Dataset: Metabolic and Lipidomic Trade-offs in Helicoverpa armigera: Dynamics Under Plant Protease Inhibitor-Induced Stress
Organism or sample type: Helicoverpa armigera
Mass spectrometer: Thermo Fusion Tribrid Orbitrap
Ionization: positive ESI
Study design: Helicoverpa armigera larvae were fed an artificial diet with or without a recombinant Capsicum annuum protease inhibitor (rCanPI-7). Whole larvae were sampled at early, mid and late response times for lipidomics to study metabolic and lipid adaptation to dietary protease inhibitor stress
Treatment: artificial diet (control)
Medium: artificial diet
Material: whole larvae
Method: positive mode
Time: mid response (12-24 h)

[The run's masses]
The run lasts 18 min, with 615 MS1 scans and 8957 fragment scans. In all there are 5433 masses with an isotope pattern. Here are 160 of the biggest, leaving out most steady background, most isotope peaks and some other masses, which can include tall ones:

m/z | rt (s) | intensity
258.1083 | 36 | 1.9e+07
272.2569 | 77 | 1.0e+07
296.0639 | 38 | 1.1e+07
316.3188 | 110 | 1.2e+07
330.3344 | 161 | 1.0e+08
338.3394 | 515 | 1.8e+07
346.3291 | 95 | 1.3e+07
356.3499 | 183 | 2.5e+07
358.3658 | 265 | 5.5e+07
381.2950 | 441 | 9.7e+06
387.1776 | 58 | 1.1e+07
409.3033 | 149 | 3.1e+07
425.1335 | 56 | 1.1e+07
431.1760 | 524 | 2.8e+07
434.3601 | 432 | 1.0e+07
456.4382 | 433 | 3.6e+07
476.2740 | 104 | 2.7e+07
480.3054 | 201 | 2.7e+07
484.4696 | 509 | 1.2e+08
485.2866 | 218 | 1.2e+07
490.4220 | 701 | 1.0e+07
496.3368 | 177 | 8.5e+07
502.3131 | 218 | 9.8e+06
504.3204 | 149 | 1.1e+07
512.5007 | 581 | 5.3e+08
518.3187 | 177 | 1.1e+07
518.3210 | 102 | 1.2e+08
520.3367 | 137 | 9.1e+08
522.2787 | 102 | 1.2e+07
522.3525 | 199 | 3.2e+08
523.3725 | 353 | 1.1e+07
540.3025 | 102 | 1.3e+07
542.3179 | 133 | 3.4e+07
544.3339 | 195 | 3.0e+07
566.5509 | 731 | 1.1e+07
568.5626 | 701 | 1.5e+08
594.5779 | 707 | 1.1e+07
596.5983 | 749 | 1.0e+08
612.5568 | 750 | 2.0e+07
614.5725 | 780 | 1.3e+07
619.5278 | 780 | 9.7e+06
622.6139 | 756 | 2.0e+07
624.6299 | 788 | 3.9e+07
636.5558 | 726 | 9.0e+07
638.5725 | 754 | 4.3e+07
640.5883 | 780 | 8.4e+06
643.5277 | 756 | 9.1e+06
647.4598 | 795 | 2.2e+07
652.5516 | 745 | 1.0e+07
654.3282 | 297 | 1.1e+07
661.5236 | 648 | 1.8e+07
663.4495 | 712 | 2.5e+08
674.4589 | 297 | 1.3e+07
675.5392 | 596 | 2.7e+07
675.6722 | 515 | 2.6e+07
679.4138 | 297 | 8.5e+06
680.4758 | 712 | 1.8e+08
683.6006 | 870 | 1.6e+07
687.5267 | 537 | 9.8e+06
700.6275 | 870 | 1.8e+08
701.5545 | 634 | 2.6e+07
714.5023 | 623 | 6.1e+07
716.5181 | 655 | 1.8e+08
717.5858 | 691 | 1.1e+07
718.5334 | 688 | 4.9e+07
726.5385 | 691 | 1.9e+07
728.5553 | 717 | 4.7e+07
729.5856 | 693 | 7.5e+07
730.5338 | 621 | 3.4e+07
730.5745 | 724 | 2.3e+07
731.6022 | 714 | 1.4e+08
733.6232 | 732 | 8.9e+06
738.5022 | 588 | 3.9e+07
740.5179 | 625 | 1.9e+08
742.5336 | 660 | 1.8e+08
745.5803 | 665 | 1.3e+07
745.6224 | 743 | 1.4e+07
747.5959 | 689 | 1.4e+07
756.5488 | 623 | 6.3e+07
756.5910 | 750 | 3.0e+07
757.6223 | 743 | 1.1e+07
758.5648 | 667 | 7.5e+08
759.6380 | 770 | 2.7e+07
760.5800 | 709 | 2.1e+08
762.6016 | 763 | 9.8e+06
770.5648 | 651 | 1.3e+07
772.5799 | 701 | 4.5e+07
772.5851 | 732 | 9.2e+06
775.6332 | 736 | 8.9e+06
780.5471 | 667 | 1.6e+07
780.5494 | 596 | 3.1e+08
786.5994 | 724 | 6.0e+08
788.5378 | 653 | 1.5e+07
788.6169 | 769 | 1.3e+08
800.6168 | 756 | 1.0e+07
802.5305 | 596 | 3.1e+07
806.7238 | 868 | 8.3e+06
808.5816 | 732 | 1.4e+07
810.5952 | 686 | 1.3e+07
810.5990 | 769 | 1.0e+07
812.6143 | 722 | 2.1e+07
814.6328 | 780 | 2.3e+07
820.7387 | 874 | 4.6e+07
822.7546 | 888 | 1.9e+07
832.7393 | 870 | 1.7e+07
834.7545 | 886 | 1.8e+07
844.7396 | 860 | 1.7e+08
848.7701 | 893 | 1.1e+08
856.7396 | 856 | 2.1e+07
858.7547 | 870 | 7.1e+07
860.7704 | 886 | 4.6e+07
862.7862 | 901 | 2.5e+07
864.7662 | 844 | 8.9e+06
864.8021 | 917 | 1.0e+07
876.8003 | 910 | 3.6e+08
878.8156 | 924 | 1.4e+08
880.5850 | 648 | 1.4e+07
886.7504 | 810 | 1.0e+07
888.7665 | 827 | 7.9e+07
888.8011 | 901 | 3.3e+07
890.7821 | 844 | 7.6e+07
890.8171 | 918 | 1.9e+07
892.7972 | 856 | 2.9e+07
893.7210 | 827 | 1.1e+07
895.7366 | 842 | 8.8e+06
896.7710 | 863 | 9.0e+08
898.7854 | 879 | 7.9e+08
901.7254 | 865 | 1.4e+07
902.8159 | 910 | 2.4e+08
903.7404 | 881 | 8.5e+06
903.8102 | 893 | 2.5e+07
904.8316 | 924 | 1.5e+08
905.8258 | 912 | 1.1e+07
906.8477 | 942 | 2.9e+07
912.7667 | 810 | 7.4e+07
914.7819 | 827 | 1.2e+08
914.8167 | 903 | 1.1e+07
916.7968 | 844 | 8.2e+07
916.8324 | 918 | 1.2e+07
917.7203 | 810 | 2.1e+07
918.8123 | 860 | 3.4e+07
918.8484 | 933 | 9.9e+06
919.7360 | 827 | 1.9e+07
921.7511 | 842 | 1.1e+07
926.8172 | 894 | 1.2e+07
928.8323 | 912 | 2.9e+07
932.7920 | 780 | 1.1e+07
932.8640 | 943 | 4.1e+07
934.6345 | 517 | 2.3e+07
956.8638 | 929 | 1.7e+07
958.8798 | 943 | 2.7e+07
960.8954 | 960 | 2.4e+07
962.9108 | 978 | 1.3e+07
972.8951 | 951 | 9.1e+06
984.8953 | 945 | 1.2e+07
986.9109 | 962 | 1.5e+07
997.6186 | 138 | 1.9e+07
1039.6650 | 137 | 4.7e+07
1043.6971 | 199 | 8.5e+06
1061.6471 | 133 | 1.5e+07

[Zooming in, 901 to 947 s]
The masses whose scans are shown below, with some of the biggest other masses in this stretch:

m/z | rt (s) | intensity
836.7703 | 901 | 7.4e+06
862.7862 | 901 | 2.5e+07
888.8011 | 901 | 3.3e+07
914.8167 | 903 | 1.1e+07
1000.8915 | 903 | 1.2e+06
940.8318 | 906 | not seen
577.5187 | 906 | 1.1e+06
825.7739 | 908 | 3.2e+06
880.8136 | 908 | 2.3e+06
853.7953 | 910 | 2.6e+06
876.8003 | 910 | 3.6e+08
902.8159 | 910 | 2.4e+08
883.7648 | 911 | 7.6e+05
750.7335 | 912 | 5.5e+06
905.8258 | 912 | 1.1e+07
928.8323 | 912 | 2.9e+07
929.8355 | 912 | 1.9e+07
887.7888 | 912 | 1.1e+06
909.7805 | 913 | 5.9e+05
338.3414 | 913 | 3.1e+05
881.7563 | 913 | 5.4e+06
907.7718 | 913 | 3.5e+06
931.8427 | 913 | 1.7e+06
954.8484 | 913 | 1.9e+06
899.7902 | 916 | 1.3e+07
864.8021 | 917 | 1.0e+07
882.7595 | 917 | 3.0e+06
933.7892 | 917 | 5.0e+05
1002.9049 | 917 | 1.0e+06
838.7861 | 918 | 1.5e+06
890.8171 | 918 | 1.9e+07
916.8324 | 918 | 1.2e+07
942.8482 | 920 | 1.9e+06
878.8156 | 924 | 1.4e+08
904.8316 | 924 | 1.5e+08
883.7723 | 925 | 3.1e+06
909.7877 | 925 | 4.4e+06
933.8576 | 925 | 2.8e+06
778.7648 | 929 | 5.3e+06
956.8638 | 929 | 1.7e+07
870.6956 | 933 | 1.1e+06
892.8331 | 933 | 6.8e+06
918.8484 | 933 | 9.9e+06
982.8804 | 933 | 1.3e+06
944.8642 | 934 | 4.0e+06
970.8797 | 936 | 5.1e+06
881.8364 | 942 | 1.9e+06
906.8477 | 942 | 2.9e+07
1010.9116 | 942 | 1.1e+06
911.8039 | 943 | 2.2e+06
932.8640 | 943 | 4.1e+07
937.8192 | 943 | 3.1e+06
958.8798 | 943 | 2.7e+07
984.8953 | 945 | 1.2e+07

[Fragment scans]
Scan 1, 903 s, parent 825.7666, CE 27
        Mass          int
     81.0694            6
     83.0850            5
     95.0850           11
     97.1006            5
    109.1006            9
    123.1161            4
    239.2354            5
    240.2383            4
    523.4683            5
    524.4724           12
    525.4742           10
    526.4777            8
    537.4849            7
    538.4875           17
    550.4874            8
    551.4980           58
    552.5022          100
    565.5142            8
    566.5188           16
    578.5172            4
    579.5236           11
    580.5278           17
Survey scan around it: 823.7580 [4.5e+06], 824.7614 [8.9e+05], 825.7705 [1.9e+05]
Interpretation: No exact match. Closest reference: TG 46:0 ([M+NH4]+ 796.7389), shifted by +29.0265 (+CH3N). That gives C50H97NO6 ([M+NH4]+). The scaffold is a hypothesis.
Peak assignments:
  95.0850: C7H11+
  97.1006: C7H13+
  109.1006: C8H13+
  123.1161: C9H15+
  239.2354: C16H31O+
  523.4683: C33H63O4+
  537.4849: C34H65O4+
  551.4980: C35H67O4+
  552.5022: C34H66NO4+
  565.5142: C36H69O4+
  580.5278: C36H70NO4+

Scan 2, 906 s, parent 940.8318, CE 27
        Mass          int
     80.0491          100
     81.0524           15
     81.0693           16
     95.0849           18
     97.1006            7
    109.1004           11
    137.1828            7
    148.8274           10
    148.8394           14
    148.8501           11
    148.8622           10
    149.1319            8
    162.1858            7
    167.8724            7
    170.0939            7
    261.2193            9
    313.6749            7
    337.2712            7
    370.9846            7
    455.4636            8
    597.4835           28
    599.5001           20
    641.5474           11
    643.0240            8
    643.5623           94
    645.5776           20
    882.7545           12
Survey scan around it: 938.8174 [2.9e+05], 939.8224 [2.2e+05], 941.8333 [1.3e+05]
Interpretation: Composition C60H110NO6+; not identified further. Estimated probability 0.98. Class: Glycerolipids.
Peak assignments:
  81.0693: C6H9+
  95.0849: C7H11+
  97.1006: C7H13+
  109.1004: C8H13+
  149.1319: C11H17+
  170.0939: C12H12N+
  261.2193: C18H29O+
  337.2712: C21H37O3+
  455.4636: C33H59+
  597.4835: C39H65O4+
  599.5001: C39H67O4+
  641.5474: C42H73O4+
  643.5623: C42H75O4+
  645.5776: C42H77O4+
  882.7545: C56H100NO6+ loss of C4H10

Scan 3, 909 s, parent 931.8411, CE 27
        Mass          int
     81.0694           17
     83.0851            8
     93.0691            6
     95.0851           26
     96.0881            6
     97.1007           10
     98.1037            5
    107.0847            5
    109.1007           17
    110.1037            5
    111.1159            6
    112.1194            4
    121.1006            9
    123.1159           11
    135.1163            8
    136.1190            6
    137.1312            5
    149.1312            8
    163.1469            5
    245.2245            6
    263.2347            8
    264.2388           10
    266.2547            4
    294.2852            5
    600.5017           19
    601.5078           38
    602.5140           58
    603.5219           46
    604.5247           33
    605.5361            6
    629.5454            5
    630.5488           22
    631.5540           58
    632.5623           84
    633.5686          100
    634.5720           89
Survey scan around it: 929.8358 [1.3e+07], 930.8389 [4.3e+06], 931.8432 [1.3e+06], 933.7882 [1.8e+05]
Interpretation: Composition C58H111N2O6+; not identified further. This ion alone may not settle the call. Estimated probability 0.98.
Peak assignments:
  81.0694: C6H9+
  83.0851: C6H11+
  93.0691: C7H9+
  95.0851: C7H11+
  97.1007: C7H13+
  107.0847: C8H11+
  109.1007: C8H13+
  111.1159: C8H15+
  121.1006: C9H13+
  123.1159: C9H15+
  135.1163: C10H15+
  137.1312: C10H17+
  149.1312: C11H17+
  163.1469: C12H19+
  245.2245: C18H29+
  263.2347: C18H31O+
  601.5078: C34H69N2O6+
  602.5140: C38H68NO4+
  603.5219: C34H71N2O6+
  604.5247: C38H70NO4+
  631.5540: C36H75N2O6+
  632.5623: C40H74NO4+
  633.5686: C36H77N2O6+
  634.5720: C40H76NO4+

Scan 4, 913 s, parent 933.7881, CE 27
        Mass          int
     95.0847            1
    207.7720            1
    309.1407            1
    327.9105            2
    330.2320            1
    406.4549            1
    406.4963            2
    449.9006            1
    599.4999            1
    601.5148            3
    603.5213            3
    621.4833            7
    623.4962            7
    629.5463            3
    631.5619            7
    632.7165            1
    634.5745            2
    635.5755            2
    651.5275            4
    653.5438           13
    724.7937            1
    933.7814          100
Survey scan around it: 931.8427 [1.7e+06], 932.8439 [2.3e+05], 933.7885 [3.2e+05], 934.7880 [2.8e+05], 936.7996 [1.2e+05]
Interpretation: Tentative composition C59H106NaO6+.
Peak assignments:
  95.0847: C7H11+
  621.4833: C39H66NaO4+
  933.7814: C59H106NaO6+ precursor

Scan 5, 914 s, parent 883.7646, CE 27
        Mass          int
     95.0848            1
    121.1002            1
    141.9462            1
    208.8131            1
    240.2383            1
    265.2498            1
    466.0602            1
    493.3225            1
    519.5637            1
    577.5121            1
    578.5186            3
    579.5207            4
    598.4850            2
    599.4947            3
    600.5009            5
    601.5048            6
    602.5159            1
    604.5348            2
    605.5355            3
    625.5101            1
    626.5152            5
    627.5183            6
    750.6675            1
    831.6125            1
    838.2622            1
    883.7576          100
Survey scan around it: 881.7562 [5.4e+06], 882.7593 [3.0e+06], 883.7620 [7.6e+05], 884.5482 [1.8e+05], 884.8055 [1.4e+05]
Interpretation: Tentative composition C55H102NaO6+. Estimated probability 0.90. Class: Glycerolipids. The selected precursor is its M+2 isotope peak.

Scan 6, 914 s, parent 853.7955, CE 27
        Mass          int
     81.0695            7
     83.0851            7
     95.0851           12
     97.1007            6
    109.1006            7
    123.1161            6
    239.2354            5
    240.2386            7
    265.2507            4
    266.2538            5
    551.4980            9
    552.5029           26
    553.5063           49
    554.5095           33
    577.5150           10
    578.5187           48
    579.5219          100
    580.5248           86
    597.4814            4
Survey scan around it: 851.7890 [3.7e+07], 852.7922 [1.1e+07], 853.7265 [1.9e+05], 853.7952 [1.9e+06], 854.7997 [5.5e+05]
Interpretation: Tentative composition C52H105N2O6+. This ion alone may not settle the call. Estimated probability 0.69.
Peak assignments:
  81.0695: C6H9+
  83.0851: C6H11+
  95.0851: C7H11+
  97.1007: C7H13+
  109.1006: C8H13+
  123.1161: C9H15+
  239.2354: C16H31O+
  265.2507: C18H33O+
  551.4980: C35H67O4+
  554.5095: C34H68NO4+
  577.5150: C32H69N2O6+
  580.5248: C36H70NO4+

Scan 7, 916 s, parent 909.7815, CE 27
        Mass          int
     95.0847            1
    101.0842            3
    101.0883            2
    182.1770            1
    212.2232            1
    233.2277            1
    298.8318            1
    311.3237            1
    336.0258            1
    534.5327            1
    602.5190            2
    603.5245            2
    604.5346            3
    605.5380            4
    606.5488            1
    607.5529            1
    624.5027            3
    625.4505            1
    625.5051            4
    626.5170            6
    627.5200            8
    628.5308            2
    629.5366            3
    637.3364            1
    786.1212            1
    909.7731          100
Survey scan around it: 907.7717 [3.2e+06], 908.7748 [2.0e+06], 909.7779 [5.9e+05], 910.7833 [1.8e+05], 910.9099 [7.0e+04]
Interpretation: Composition C57H106NaO6+; not identified further. Estimated probability 0.98. Class: Glycerolipids. This ion alone may not settle the call.
Peak assignments:
  95.0847: C7H11+
  233.2277: C17H29+
  605.5380: C37H74NaO4+
  909.7731: C57H106NaO6+ precursor

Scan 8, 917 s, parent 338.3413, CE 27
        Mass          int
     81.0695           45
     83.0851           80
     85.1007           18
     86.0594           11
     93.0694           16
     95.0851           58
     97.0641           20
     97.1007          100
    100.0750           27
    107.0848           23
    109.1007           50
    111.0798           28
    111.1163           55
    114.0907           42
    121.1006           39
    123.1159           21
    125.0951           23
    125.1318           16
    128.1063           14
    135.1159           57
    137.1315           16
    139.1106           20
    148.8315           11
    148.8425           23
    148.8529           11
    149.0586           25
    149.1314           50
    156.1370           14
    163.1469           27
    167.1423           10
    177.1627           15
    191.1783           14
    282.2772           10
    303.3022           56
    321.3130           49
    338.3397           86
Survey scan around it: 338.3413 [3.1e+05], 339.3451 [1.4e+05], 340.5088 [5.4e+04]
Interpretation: Ion C22H44NO+, likely [M+H]+ of C22H43NO; structure open. Estimated probability 0.97. Class: Fatty Acyls.
Peak assignments:
  81.0695: C6H9+
  83.0851: C6H11+
  85.1007: C6H13+
  86.0594: C4H8NO+
  93.0694: C7H9+
  95.0851: C7H11+
  97.0641: C6H9O+
  97.1007: C7H13+
  100.0750: C5H10NO+
  107.0848: C8H11+
  109.1007: C8H13+
  111.0798: C7H11O+
  111.1163: C8H15+
  114.0907: C6H12NO+
  121.1006: C9H13+
  123.1159: C9H15+
  125.0951: C8H13O+
  125.1318: C9H17+
  128.1063: C7H14NO+
  135.1159: C10H15+
  137.1315: C10H17+
  139.1106: C9H15O+
  149.1314: C11H17+
  156.1370: C9H18NO+
  163.1469: C12H19+
  167.1423: C11H19O+
  177.1627: C13H21+
  282.2772: C18H36NO+ loss of C4H8
  303.3022: C22H39+ loss of H2O + NH3
  321.3130: C22H41O+ loss of NH3
  338.3397: C22H44NO+ precursor

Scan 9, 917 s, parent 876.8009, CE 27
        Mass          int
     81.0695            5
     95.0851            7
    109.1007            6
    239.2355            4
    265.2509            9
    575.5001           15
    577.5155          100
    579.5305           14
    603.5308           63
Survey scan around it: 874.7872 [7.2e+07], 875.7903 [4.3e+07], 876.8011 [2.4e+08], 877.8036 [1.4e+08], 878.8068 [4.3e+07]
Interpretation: Lipid: TG 52:2 (C55H102O6, [M+NH4]+).
Peak assignments:
  81.0695: C6H9+
  95.0851: C7H11+
  109.1007: C8H13+
  239.2355: C16H31O+
  265.2509: C18H33O+
  575.5001: C37H67O4+
  577.5155: C37H69O4+
  579.5305: C37H71O4+
  603.5308: C39H71O4+

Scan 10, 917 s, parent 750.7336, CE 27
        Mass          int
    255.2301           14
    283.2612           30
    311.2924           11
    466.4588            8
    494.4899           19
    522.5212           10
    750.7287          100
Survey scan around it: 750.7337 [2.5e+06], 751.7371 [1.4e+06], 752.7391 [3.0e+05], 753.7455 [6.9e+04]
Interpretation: Tentative composition C48H96NO4+. Estimated probability 0.53.
Peak assignments:
  255.2301: C16H31O2+
  283.2612: C18H35O2+
  311.2924: C20H39O2+
  466.4588: C30H60NO2+
  494.4899: C32H64NO2+
  522.5212: C34H68NO2+
  750.7287: C48H96NO4+ precursor

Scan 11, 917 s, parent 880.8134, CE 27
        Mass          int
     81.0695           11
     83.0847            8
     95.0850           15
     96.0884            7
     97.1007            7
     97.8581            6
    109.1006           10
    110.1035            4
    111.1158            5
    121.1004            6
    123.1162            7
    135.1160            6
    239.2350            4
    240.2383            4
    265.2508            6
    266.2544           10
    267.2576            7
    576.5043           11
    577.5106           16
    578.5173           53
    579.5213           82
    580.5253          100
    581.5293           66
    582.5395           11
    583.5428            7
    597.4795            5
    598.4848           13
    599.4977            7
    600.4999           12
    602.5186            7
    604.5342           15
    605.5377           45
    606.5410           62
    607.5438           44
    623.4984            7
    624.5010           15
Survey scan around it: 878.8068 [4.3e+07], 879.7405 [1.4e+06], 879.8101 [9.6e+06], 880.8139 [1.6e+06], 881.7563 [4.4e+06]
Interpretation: Fragments with one fitting formula: 97.1007 C7H13+, 83.0847 C6H11+.

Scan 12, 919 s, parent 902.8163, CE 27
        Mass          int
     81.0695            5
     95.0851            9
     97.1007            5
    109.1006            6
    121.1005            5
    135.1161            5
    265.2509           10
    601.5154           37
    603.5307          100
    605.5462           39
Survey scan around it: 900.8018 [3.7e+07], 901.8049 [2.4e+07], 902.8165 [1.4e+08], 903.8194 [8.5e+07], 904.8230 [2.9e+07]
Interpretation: Lipid: TG 54:3 (C57H104O6, [M+NH4]+).
Peak assignments:
  81.0695: C6H9+
  95.0851: C7H11+
  97.1007: C7H13+
  109.1006: C8H13+
  121.1005: C9H13+
  135.1161: C10H15+
  265.2509: C18H33O+
  601.5154: C39H69O4+
  603.5307: C39H71O4+
  605.5462: C39H73O4+

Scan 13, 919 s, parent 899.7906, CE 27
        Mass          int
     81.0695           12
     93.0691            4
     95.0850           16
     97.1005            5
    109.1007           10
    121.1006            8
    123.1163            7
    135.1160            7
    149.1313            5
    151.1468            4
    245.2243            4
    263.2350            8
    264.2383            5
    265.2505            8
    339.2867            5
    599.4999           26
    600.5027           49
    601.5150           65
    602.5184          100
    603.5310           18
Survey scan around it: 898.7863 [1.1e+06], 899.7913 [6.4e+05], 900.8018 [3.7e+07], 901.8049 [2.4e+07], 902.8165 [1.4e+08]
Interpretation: Tentative composition C57H104NO6+.

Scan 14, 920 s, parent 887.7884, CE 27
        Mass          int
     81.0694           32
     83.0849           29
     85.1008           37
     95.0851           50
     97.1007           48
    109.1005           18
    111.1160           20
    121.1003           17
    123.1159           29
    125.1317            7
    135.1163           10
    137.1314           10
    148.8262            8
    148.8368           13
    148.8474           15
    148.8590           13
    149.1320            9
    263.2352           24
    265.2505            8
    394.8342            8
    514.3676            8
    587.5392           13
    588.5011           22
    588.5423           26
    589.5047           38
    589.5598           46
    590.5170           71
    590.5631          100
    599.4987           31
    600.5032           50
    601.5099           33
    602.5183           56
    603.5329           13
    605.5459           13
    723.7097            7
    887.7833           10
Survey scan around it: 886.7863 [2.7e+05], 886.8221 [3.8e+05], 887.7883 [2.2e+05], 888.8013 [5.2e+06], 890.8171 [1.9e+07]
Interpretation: Composition C56H104NO6+; not identified further. Estimated probability 0.96. Class: Glycerolipids. The selected precursor is its M+1 isotope peak.

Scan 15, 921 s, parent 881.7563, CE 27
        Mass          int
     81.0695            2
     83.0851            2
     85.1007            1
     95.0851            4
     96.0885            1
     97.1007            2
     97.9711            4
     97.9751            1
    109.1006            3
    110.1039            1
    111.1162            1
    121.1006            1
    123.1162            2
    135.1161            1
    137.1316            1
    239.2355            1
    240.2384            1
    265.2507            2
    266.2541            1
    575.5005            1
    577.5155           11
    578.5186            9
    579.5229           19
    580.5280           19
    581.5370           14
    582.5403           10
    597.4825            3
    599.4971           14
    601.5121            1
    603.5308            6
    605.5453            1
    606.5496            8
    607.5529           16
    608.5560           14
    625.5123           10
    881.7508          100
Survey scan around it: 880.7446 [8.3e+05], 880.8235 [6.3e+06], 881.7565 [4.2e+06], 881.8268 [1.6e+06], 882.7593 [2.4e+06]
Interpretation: Comes out with scan 9, and together they fit one molecule, C55H102O6, as [M+NH4]+ there and [M+Na]+ here. That would make the ion C55H102NaO6+.
Peak assignments:
  81.0695: C6H9+
  83.0851: C6H11+
  85.1007: C6H13+
  95.0851: C7H11+
  97.1007: C7H13+
  109.1006: C8H13+
  111.1162: C8H15+
  121.1006: C9H13+
  123.1162: C9H15+
  135.1161: C10H15+
  137.1316: C10H17+
  239.2355: C16H31O+
  579.5229: C35H72NaO4+
  597.4825: C37H66NaO4+
  625.5123: C39H70NaO4+
  881.7508: C55H102NaO6+ precursor

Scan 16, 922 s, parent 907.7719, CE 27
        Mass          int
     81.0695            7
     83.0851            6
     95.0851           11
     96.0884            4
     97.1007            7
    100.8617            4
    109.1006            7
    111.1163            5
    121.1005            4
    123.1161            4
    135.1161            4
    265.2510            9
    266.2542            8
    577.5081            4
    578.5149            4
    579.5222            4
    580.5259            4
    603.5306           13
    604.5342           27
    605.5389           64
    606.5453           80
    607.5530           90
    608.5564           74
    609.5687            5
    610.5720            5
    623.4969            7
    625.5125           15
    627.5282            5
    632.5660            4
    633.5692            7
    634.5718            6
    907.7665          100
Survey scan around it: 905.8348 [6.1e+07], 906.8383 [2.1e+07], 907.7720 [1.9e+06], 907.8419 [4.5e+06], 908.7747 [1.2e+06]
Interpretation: Comes out with scan 12, and together they fit one molecule, C57H104O6, as [M+NH4]+ there and [M+Na]+ here. The ion is then C57H104NaO6+.
Peak assignments:
  81.0695: C6H9+
  83.0851: C6H11+
  95.0851: C7H11+
  97.1007: C7H13+
  109.1006: C8H13+
  111.1163: C8H15+
  121.1005: C9H13+
  123.1161: C9H15+
  135.1161: C10H15+
  577.5081: C35H70NaO4+
  605.5389: C37H74NaO4+
  623.4969: C39H68NaO4+
  633.5692: C39H78NaO4+
  907.7665: C57H104NaO6+ precursor

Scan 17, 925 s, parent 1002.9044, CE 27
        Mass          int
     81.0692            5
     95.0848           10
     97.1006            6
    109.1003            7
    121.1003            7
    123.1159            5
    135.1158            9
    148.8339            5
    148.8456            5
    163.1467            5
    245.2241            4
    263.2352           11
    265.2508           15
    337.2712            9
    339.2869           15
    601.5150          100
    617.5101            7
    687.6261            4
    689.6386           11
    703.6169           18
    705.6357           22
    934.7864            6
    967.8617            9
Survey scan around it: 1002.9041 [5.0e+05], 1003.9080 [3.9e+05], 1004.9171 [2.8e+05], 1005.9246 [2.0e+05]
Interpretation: Level 4: C63H120NO7+.
Peak assignments:
  81.0692: C6H9+
  95.0848: C7H11+
  97.1006: C7H13+
  109.1003: C8H13+
  121.1003: C9H13+
  123.1159: C9H15+
  135.1158: C10H15+
  163.1467: C12H19+
  245.2241: C18H29+
  263.2352: C18H31O+
  265.2508: C18H33O+
  337.2712: C21H37O3+
  339.2869: C21H39O3+
  601.5150: C39H69O4+
  617.5101: C39H69O5+
  687.6261: C45H83O4+
  689.6386: C45H85O4+
  703.6169: C45H83O5+
  705.6357: C45H85O5+
  967.8617: C63H115O6+ loss of H2O + NH3

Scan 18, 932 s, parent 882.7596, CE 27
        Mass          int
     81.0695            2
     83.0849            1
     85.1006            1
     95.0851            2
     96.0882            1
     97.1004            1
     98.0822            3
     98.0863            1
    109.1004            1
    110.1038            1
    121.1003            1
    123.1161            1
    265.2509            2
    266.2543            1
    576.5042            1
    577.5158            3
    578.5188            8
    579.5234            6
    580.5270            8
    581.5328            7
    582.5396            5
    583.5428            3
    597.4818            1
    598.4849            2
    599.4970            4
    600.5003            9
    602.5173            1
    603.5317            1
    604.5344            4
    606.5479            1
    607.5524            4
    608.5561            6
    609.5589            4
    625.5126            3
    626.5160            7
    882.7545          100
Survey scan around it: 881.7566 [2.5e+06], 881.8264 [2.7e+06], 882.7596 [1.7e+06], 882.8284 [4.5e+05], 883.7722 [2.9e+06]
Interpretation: Fragments with one fitting formula: 97.1004 C7H13+, 85.1006 C6H13+, 83.0849 C6H11+.

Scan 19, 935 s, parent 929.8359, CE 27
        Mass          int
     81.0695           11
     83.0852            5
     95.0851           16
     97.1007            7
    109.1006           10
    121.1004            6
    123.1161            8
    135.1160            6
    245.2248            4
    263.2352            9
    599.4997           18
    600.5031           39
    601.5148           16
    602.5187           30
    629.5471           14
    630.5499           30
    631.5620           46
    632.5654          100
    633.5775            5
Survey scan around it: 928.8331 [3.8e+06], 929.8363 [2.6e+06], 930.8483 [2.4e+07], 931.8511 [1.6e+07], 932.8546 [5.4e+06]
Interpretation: Fragments with one fitting formula: 97.1007 C7H13+, 83.0852 C6H11+.

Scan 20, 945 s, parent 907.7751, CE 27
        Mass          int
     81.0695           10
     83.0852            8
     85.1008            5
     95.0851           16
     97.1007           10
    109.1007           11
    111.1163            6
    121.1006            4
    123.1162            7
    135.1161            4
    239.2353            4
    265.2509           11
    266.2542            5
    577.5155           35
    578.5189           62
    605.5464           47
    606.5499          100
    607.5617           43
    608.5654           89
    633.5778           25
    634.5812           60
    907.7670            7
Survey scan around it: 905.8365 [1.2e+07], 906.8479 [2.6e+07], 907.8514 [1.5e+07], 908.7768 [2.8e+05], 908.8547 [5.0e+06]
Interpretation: This mass peaks at the same time as that of scan 12, and the two masses fit one molecule, C57H104O6, as [M+NH4]+ there and [M+Na]+ here. The ion is then C57H104NaO6+.
Peak assignments:
  81.0695: C6H9+
  83.0852: C6H11+
  85.1008: C6H13+
  95.0851: C7H11+
  97.1007: C7H13+
  109.1007: C8H13+
  111.1163: C8H15+
  121.1006: C9H13+
  123.1162: C9H15+
  135.1161: C10H15+
  239.2353: C16H31O+
  907.7670: C57H104NaO6+ precursor

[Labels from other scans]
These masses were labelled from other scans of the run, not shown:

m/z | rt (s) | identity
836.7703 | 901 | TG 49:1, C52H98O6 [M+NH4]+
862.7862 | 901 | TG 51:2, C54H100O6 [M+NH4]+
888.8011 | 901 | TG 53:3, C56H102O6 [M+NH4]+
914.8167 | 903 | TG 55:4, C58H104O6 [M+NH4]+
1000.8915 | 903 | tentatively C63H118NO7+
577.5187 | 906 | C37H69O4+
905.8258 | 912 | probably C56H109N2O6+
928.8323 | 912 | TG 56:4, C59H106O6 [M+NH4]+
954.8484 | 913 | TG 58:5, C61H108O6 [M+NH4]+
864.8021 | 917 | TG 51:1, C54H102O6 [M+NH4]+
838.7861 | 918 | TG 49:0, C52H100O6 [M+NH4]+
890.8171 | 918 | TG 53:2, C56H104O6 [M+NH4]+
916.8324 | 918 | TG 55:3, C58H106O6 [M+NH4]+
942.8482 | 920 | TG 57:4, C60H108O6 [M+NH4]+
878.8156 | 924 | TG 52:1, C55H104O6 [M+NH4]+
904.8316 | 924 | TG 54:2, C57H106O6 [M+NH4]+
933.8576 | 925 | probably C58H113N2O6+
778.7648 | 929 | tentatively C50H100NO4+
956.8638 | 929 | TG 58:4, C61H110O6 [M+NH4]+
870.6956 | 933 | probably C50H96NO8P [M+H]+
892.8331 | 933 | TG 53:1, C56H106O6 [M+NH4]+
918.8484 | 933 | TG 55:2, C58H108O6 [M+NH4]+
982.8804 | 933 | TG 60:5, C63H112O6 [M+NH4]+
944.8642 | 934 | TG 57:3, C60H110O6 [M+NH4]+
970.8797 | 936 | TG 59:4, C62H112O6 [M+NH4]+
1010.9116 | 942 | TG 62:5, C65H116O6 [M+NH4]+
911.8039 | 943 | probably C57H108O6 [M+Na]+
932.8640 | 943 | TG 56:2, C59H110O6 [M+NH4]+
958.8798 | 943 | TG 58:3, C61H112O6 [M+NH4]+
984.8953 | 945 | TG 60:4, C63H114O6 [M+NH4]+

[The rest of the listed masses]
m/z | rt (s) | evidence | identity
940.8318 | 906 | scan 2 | C60H110NO6+ (not in the survey scan, so doubtful)
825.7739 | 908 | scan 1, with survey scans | probably an isotope peak of 824.7707, and not the ion that its scan alone suggests
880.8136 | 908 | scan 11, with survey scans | probably an isotope peak of 879.8100
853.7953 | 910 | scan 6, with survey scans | probably an isotope peak of 850.7858, and not the ion that its scan alone suggests
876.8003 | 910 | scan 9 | TG 52:2, C55H102O6 [M+NH4]+
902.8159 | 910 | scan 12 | TG 54:3, C57H104O6 [M+NH4]+
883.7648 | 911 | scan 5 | perhaps an isotope peak of C55H102NaO6+
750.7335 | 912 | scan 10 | tentatively C48H96NO4+
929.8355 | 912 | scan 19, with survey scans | probably an isotope peak of 928.8323
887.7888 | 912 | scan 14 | perhaps an isotope peak of C56H104NO6+
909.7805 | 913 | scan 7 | probably C57H106NaO6+
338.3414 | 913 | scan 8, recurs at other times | probably C22H43NO [M+H]+ (perhaps background, or a peak's tail)
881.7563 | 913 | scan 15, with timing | probably [M+Na]+ of the molecule that gives 876.8003 (TG 52:2)
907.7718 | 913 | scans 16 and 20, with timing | probably [M+Na]+ of the molecule that gives 902.8159 (TG 54:3)
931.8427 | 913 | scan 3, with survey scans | probably an isotope peak of 928.8323, and not the ion that its scan alone suggests
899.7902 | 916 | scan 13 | perhaps an isotope peak of C57H104NO6+
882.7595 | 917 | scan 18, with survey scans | probably an isotope peak of 881.7563
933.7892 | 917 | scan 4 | tentatively C59H106NaO6+
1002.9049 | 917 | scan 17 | C63H120NO7+
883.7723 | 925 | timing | probably [M+Na]+ of the molecule that gives 878.8156 (TG 52:1)
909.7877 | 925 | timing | probably [M+Na]+ of the molecule that gives 904.8316 (TG 54:2)
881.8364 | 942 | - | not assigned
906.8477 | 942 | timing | probably [M+NH4]+ of the molecule that gives 911.8039 (C57H108O6)
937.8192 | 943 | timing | probably [M+Na]+ of the molecule that gives 932.8640 (TG 56:2)

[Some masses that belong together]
- At 910 s, 2 masses probably come from one molecule, TG 52:2 (C55H102O6): 876.8003 [M+NH4]+ and 881.7563 [M+Na]+.
- At 910 s, 2 masses probably come from one molecule, TG 54:3 (C57H104O6): 902.8159 [M+NH4]+ and 907.7718 [M+Na]+.
- At 924 s, 2 masses probably come from one molecule, TG 54:2 (C57H106O6): 904.8316 [M+NH4]+ and 909.7877 [M+Na]+.
- At 924 s, 2 masses probably come from one molecule, TG 52:1 (C55H104O6): 878.8156 [M+NH4]+ and 883.7723 [M+Na]+.
- At 943 s, 2 masses probably come from one molecule, TG 56:2 (C59H110O6): 932.8640 [M+NH4]+ and 937.8192 [M+Na]+.
- At 943 s, 2 masses probably come from one molecule, C57H108O6: 911.8039 [M+Na]+ and 906.8477 [M+NH4]+.